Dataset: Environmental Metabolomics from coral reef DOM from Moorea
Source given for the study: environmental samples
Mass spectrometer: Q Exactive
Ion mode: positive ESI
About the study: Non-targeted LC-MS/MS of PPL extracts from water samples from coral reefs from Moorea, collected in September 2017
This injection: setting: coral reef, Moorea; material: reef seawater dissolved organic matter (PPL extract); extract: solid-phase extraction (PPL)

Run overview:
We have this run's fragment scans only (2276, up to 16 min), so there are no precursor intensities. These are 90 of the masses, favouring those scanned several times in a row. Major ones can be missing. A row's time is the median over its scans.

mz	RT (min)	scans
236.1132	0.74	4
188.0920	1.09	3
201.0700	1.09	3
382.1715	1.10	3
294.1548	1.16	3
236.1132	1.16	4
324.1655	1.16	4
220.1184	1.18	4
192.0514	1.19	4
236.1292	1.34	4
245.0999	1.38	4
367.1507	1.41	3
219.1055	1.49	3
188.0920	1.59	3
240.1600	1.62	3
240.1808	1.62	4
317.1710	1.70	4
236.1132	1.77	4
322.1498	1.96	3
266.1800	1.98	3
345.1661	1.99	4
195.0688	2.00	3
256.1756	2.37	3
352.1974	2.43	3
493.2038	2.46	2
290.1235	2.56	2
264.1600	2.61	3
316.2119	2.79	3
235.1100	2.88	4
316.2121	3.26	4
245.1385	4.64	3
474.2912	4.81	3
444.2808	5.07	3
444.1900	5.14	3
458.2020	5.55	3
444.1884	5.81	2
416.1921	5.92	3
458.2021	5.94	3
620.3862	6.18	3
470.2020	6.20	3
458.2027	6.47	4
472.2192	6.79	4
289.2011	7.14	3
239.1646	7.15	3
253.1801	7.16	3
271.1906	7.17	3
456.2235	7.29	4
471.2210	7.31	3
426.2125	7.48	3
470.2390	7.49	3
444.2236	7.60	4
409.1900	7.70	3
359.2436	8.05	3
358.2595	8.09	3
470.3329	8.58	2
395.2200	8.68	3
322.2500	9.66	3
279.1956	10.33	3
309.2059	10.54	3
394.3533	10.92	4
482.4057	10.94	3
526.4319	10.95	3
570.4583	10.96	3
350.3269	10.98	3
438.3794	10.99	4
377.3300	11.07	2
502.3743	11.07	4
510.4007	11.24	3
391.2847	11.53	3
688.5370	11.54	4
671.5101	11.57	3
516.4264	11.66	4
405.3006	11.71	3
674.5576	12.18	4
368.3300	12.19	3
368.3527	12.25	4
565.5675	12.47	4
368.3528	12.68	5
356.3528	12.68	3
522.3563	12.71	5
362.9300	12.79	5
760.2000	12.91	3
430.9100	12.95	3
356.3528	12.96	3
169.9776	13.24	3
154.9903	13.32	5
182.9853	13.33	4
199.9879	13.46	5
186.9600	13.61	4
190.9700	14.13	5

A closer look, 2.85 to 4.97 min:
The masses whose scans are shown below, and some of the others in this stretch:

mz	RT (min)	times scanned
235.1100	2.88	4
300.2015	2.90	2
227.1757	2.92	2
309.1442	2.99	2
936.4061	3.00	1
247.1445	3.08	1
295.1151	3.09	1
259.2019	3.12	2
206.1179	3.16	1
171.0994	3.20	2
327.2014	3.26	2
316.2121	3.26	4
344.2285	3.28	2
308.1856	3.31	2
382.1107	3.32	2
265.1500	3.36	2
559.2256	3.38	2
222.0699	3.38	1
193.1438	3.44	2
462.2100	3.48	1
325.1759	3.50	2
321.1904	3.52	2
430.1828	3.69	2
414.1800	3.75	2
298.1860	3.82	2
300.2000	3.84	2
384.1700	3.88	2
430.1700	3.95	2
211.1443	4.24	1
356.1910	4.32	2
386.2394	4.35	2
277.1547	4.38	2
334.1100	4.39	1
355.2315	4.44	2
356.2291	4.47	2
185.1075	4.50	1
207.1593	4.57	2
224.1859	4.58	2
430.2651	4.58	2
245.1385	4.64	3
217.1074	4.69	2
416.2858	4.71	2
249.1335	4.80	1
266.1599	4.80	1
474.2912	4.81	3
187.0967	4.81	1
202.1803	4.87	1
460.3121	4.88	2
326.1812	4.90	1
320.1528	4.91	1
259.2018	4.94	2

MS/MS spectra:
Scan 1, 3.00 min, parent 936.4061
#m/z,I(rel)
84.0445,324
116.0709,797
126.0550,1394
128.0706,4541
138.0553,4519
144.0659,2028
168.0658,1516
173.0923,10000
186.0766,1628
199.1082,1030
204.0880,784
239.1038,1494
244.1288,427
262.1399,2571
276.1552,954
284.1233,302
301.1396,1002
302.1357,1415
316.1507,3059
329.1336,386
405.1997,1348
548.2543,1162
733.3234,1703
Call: Best formula C38H61N7O20 as [M+H]+; not identified further.
Peaks:
  116.0709 C5H10NO2+
  126.0550 C6H8NO2+
  128.0706 C6H10NO2+
  138.0553 C7H8NO2+
  144.0659 C6H10NO3+
  168.0658 C8H10NO3+
  173.0923 C7H13N2O3+
  186.0766 C8H12NO4+
  199.1082 C9H15N2O3+
  204.0880 C9H10N5O+
  244.1288 C10H18N3O4+
  262.1399 C10H20N3O5+
  276.1552 C11H22N3O5+
  301.1396 C13H21N2O6+
  316.1507 C13H22N3O6+

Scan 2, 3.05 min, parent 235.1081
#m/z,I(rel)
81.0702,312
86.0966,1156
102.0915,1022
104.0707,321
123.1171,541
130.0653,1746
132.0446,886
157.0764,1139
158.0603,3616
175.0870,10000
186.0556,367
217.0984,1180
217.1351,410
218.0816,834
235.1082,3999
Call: Ion C12H15N2O3+, likely [M+H]+ of C12H14N2O3; structure open.
Structure candidates for C12H14N2O3 [M+H]+, most likely first:
  COC(=O)C(N)CC1C(=O)Nc2ccccc21 (in silico) (15%)
  COC(=O)CC1c2ccccc2NC(=O)C1N (5%)
  COC(=O)C1CC2c3ccccc3NOC2N1 (5%)
  COC(=O)C1CC2(O)c3ccccc3NC2N1 (5%)
  none of these (70%)
Peaks:
  123.1171 C9H15+
  130.0653 C9H8N+
  132.0446 C8H6NO+
  157.0764 C10H9N2+
  158.0603 C10H8NO+
  175.0870 C10H11N2O+
  218.0816 C12H12NO3+
  235.1082 precursor

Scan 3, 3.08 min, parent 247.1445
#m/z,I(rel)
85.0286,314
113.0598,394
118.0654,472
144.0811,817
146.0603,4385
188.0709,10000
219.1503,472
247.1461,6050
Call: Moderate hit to Hypaphorine, C[N+](C)(C)C(Cc1c[nH]c2ccccc12)C(=O)[O-]; C14H18N2O2 as [M+H]+. The formula is firmer than the structure. Belongs to Organic acids and derivatives > Carboxylic acids and derivatives.
Peaks:
  118.0654 C8H8N+
  144.0811 C10H10N+
  146.0603 C9H8NO+
  188.0709 C11H10NO2+
  247.1461 precursor

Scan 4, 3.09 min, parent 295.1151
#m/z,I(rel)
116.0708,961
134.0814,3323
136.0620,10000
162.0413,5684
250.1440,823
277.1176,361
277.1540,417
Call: Ion C11H15N6O4+, likely [M+H]+ of C11H14N6O4; structure open.
Structure candidates for C11H14N6O4 [M+H]+, most likely first:
  COC(=O)C(NC(=O)Nc1ncnc2nc[nH]c12)C(C)O (in silico) (21%)
  none of these (79%)
Peaks:
  116.0708 C5H10NO2+
  134.0814 C5H12NO3+
  136.0620 C5H6N5+
  162.0413 C6H4N5O+

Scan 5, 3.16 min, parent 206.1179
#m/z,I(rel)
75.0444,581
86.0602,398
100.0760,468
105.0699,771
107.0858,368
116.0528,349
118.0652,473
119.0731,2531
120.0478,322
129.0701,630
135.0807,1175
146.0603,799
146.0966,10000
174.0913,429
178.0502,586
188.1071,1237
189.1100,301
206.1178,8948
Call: The ion is C12H16NO2+. May be an in-source fragment.
Peaks:
  75.0444 C3H7O2+
  100.0760 C5H10NO+
  105.0699 C8H9+
  118.0652 C8H8N+
  119.0731 C8H9N+•
  129.0701 C10H9+
  135.0807 C9H11O+
  146.0603 C9H8NO+
  146.0966 C10H12N+
  174.0913 C11H12NO+
  188.1071 C12H14NO+
  206.1178 precursor

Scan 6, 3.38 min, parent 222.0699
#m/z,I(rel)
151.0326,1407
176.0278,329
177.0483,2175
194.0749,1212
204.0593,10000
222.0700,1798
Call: Ion C10H12N3OS+, likely [M+H]+ of C10H11N3OS; structure open.
Peaks:
  151.0326 C7H7N2S+
  177.0483 C9H9N2S+
  194.0749 C9H12N3S+
  204.0593 C10H10N3S+
  222.0700 precursor

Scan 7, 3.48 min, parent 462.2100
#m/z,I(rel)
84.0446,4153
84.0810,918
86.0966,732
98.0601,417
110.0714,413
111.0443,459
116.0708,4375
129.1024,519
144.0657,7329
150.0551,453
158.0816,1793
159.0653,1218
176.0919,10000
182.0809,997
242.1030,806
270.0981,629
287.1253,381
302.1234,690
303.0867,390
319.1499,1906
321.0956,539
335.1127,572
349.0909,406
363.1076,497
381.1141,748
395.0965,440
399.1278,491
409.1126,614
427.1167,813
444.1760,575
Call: Tentative formulas, best first: C22H33NNaO8+ 0.15. Small ions: 159.0653 C7H11O4+, 158.0816 C7H12NO3+, 144.0657 C6H10NO3+, 129.1024 C6H13N2O+, 116.0708 C5H10NO2+, 86.0966 C5H12N+, 84.0810 C5H10N+, 84.0446 C4H6NO+. Often a marker: 84.0446 (glutamate or glutamine fragment); isomers are possible.

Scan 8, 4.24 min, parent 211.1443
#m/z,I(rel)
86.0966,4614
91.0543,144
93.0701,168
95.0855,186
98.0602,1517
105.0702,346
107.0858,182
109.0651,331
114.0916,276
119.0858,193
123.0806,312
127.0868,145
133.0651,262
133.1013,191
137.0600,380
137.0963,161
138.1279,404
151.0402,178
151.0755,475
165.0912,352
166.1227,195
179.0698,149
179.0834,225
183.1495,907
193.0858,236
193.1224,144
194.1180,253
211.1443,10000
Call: The ion is C11H19N2O2+.
Peaks:
  86.0966 C5H12N+
  95.0855 C7H11+
  98.0602 C5H8NO+
  105.0702 C8H9+
  109.0651 C7H9O+
  114.0916 C6H12NO+
  119.0858 C9H11+
  123.0806 C8H11O+
  133.0651 C9H9O+
  133.1013 C10H13+
  137.0600 C8H9O2+
  138.1279 C9H16N+
  151.0755 C9H11O2+
  165.0912 C10H13O2+
  166.1227 C10H16NO+
  183.1495 C10H19N2O+
  194.1180 C11H16NO2+
  211.1443 precursor

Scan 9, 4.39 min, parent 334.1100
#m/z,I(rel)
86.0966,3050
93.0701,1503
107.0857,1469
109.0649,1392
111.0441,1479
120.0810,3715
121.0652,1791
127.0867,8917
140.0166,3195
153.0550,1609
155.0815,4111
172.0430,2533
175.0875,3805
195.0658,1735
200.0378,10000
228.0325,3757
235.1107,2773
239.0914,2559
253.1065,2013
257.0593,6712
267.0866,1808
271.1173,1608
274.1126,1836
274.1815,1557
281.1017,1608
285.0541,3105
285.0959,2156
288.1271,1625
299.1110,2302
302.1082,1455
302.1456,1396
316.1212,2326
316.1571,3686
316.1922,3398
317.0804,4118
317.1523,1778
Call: Small ions: 153.0550 C8H9O3+, 127.0867 C6H11N2O+, 121.0652 C8H9O+, 120.0810 C8H10N+, 111.0441 C6H7O2+, 109.0649 C7H9O+, 107.0857 C8H11+, 93.0701 C7H9+, 86.0966 C5H12N+. Often a marker: 120.0810 (phenylalanine immonium), 86.0966 (leucine or isoleucine immonium); isomers are possible.

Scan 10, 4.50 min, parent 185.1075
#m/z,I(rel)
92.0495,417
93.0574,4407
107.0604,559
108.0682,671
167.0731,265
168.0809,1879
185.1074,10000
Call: The ion is C12H13N2+.
Peaks:
  92.0495 C6H6N+
  93.0574 C6H7N+•
  107.0604 C6H7N2+
  108.0682 C6H8N2+•
  168.0809 C12H10N+
  185.1074 precursor

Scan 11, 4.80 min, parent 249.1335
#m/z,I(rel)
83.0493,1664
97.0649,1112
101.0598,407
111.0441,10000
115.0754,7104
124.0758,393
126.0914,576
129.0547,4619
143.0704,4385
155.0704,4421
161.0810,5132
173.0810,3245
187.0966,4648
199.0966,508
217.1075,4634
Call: The ion is C11H21O6+.
Peaks:
  83.0493 C5H7O+
  97.0649 C6H9O+
  101.0598 C5H9O2+
  111.0441 C6H7O2+
  115.0754 C6H11O2+
  129.0547 C6H9O3+
  143.0704 C7H11O3+
  155.0704 C8H11O3+
  161.0810 C7H13O4+
  173.0810 C8H13O4+
  187.0966 C9H15O4+
  199.0966 C10H15O4+
  217.1075 C10H17O5+

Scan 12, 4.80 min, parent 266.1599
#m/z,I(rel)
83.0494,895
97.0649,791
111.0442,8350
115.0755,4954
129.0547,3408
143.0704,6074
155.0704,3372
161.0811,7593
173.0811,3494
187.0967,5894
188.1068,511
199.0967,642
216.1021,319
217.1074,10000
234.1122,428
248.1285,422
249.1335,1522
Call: Ion C11H24NO6+, likely [M+NH4]+ of C11H20O6; structure open.
Structure candidates for C11H20O6 [M+NH4]+, most likely first:
  6-O-[2-(2-hydroxyethoxy)ethyl] 1-O-methyl hexanedioate, COC(=O)CCCCC(=O)OCCOCCO (in silico) (15%)
  O=C(O)CCCCCC(=O)OCCOCCO (in silico) (3%)
  none of these (82%)
Peaks:
  83.0494 C5H7O+
  97.0649 C6H9O+
  111.0442 C6H7O2+
  115.0755 C6H11O2+
  129.0547 C6H9O3+
  143.0704 C7H11O3+
  155.0704 C8H11O3+
  161.0811 C7H13O4+
  173.0811 C8H13O4+
  187.0967 C9H15O4+
  199.0967 C10H15O4+
  217.1074 C10H17O5+
  249.1335 C11H21O6+

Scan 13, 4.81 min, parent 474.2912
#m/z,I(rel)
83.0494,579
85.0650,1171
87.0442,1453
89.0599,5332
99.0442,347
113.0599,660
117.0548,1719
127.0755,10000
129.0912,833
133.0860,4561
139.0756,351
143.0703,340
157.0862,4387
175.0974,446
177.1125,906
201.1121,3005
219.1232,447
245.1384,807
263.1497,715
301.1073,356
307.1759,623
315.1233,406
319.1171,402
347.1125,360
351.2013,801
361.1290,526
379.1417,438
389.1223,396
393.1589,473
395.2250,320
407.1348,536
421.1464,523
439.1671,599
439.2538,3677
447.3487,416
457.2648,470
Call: Ion C20H44NO11+, likely [M+NH4]+ of C20H40O11; structure open.
Peaks:
  83.0494 C5H7O+
  85.0650 C5H9O+
  87.0442 C4H7O2+
  89.0599 C4H9O2+
  113.0599 C6H9O2+
  117.0548 C5H9O3+
  127.0755 C7H11O2+
  129.0912 C7H13O2+
  133.0860 C6H13O3+
  157.0862 C8H13O3+
  175.0974 C8H15O4+
  177.1125 C8H17O4+
  201.1121 C10H17O4+
  219.1232 C10H19O5+
  245.1384 C12H21O5+
  439.2538 C20H39O10+
  457.2648 C20H41O11+

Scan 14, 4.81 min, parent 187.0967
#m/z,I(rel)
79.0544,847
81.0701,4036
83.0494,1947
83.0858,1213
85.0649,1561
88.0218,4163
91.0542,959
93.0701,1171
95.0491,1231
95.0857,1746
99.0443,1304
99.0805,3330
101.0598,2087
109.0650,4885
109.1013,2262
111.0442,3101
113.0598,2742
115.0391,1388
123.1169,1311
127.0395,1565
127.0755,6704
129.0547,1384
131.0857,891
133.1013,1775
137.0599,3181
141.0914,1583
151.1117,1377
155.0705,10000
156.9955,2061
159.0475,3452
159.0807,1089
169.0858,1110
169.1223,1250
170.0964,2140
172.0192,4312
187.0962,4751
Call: The ion is C9H15O4+.
Peaks:
  79.0544 C6H7+
  81.0701 C6H9+
  83.0494 C5H7O+
  83.0858 C6H11+
  85.0649 C5H9O+
  91.0542 C7H7+
  93.0701 C7H9+
  95.0491 C6H7O+
  95.0857 C7H11+
  99.0443 C5H7O2+
  99.0805 C6H11O+
  101.0598 C5H9O2+
  109.0650 C7H9O+
  109.1013 C8H13+
  111.0442 C6H7O2+
  113.0598 C6H9O2+
  115.0391 C5H7O3+
  127.0395 C6H7O3+
  127.0755 C7H11O2+
  129.0547 C6H9O3+
  137.0599 C8H9O2+
  141.0914 C8H13O2+
  155.0705 C8H11O3+
  169.0858 C9H13O3+
  187.0962 precursor

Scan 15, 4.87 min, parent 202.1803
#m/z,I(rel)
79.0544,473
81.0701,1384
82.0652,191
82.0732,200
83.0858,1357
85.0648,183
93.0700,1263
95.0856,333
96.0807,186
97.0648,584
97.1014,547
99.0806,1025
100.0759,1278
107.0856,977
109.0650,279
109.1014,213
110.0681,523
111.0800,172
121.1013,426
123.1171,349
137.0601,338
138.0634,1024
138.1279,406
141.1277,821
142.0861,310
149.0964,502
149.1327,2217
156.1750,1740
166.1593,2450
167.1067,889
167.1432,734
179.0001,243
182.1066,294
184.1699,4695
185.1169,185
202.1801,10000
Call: Ion C11H24NO2+, likely [M+H]+ of C11H23NO2; structure open.
Peaks:
  79.0544 C6H7+
  81.0701 C6H9+
  82.0652 C5H8N+
  83.0858 C6H11+
  93.0700 C7H9+
  95.0856 C7H11+
  97.0648 C6H9O+
  97.1014 C7H13+
  99.0806 C6H11O+
  100.0759 C5H10NO+
  107.0856 C8H11+
  109.0650 C7H9O+
  109.1014 C8H13+
  121.1013 C9H13+
  123.1171 C9H15+
  138.1279 C9H16N+
  141.1277 C9H17O+
  149.1327 C11H17+
  156.1750 C10H22N+
  166.1593 C11H20N+
  167.1432 C11H19O+
  184.1699 C11H22NO+
  202.1801 precursor

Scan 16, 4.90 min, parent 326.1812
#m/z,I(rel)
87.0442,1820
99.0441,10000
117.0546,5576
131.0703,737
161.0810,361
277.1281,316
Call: Ion C13H28NO8+, likely [M+NH4]+ of C13H24O8; structure open. Likely class: Carboxylic acids and derivatives.
Structure candidates for C13H24O8 [M+NH4]+, most likely first:
  COC(=O)CCOCCOCCOCCOCCC(=O)O (26%)
  COC(=O)CCOCCOCCOCCOCC(=O)OC (16%)
  none of these (58%)
Peaks:
  87.0442 C4H7O2+
  99.0441 C5H7O2+
  117.0546 C5H9O3+
  131.0703 C6H11O3+

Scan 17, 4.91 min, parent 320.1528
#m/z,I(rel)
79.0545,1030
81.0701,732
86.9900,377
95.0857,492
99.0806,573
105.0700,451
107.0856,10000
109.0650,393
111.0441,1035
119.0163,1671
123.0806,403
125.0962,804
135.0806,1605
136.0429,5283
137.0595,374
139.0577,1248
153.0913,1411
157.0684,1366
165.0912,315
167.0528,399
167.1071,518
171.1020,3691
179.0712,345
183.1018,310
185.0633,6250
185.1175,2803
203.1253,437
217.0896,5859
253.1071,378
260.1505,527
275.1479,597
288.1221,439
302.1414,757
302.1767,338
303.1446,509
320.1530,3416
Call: Ion C14H26NO5S+, likely [M+H]+ of C14H25NO5S; structure open. Likely class: Carboxylic acids and derivatives.
Peaks:
  79.0545 C6H7+
  81.0701 C6H9+
  95.0857 C7H11+
  99.0806 C6H11O+
  105.0700 C8H9+
  107.0856 C8H11+
  111.0441 C6H7O2+
  119.0163 C4H7O2S+
  123.0806 C8H11O+
  125.0962 C8H13O+
  135.0806 C9H11O+
  136.0429 C4H10NO2S+
  139.0577 C8H11S+
  153.0913 C9H13O2+
  157.0684 C8H13OS+
  167.1071 C10H15O2+
  171.1020 C9H15O3+
  185.0633 C9H13O2S+
  185.1175 C10H17O3+
  217.0896 C10H17O3S+
  260.1505 C12H22NO5+
  320.1530 precursor

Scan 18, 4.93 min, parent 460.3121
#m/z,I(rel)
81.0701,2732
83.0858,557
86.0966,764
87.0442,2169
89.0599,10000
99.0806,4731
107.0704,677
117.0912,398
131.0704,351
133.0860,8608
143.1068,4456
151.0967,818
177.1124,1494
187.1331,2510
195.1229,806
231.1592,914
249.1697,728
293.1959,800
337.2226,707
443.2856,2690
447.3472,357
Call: Ion C20H46NO10+, likely [M+NH4]+ of C20H42O10; structure open. Likely class: Organooxygen compounds.
Peaks:
  81.0701 C6H9+
  83.0858 C6H11+
  87.0442 C4H7O2+
  89.0599 C4H9O2+
  99.0806 C6H11O+
  107.0704 C4H11O3+
  133.0860 C6H13O3+
  143.1068 C8H15O2+
  151.0967 C6H15O4+
  177.1124 C8H17O4+
  187.1331 C10H19O3+
  195.1229 C8H19O5+
  231.1592 C12H23O4+
  249.1697 C12H25O5+
  443.2856 C20H43O10+

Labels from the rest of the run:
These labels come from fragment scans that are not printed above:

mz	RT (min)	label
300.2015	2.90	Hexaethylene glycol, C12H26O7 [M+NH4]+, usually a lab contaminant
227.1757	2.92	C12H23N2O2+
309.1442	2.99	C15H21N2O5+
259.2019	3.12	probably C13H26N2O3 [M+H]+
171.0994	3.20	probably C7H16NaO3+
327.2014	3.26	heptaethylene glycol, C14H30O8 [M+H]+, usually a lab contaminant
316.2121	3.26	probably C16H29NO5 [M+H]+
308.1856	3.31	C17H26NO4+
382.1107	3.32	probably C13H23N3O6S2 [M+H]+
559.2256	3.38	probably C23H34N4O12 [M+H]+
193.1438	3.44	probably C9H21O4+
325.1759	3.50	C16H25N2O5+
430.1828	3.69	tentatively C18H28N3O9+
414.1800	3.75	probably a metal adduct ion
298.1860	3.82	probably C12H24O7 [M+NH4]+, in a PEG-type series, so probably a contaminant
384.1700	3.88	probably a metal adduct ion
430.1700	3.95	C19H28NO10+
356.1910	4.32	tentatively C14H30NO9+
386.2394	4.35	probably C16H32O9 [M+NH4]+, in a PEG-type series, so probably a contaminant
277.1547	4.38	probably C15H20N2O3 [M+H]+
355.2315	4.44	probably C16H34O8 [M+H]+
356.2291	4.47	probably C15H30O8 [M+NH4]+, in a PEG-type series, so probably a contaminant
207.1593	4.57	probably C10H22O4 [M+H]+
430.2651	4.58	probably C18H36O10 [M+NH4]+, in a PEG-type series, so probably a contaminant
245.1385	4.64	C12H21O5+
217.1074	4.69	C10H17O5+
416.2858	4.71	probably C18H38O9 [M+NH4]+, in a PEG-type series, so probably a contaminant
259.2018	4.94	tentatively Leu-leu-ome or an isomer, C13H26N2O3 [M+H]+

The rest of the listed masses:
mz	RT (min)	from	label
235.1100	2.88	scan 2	probably C12H14N2O3 [M+H]+
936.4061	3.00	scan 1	probably C38H61N7O20 [M+H]+
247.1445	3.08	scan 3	tentatively Hypaphorine or an isomer, C14H18N2O2 [M+H]+
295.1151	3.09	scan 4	probably C11H14N6O4 [M+H]+
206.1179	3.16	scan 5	C12H16NO2+
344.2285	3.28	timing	probably [M+NH4]+ of the molecule that gives 327.2014 (heptaethylene glycol), usually a lab contaminant
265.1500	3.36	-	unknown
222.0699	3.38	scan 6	probably C10H11N3OS [M+H]+
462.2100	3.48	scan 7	unknown
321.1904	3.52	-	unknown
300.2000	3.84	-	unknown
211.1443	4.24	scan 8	C11H19N2O2+
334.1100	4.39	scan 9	unknown
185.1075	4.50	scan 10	C12H13N2+
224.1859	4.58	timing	probably [M+NH4]+ of the molecule that gives 207.1593 (C10H22O4)
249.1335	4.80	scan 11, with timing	probably [M+H]+ of the molecule that gives 266.1599 (C11H20O6)
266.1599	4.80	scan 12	probably C11H20O6 [M+NH4]+
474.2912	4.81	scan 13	probably C20H40O11 [M+NH4]+, in a PEG-type series, so probably a contaminant
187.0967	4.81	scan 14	C9H15O4+
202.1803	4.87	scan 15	probably C11H23NO2 [M+H]+
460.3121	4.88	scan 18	probably C20H42O10 [M+NH4]+, in a PEG-type series, so probably a contaminant
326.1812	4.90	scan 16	probably C13H24O8 [M+NH4]+, in a PEG-type series, so probably a contaminant
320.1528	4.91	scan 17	probably C14H25NO5S [M+H]+

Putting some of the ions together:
- At 3.26 min, 2 masses probably come from one molecule, heptaethylene glycol (C14H30O8), usually a lab contaminant: 327.2014 [M+H]+ and 344.2285 [M+NH4]+.
- At 4.57 min, 2 masses probably come from one molecule, C10H22O4: 207.1593 [M+H]+ and 224.1859 [M+NH4]+.
- At 4.80 min, 2 masses probably come from one molecule, C11H20O6: 266.1599 [M+NH4]+ and 249.1335 [M+H]+.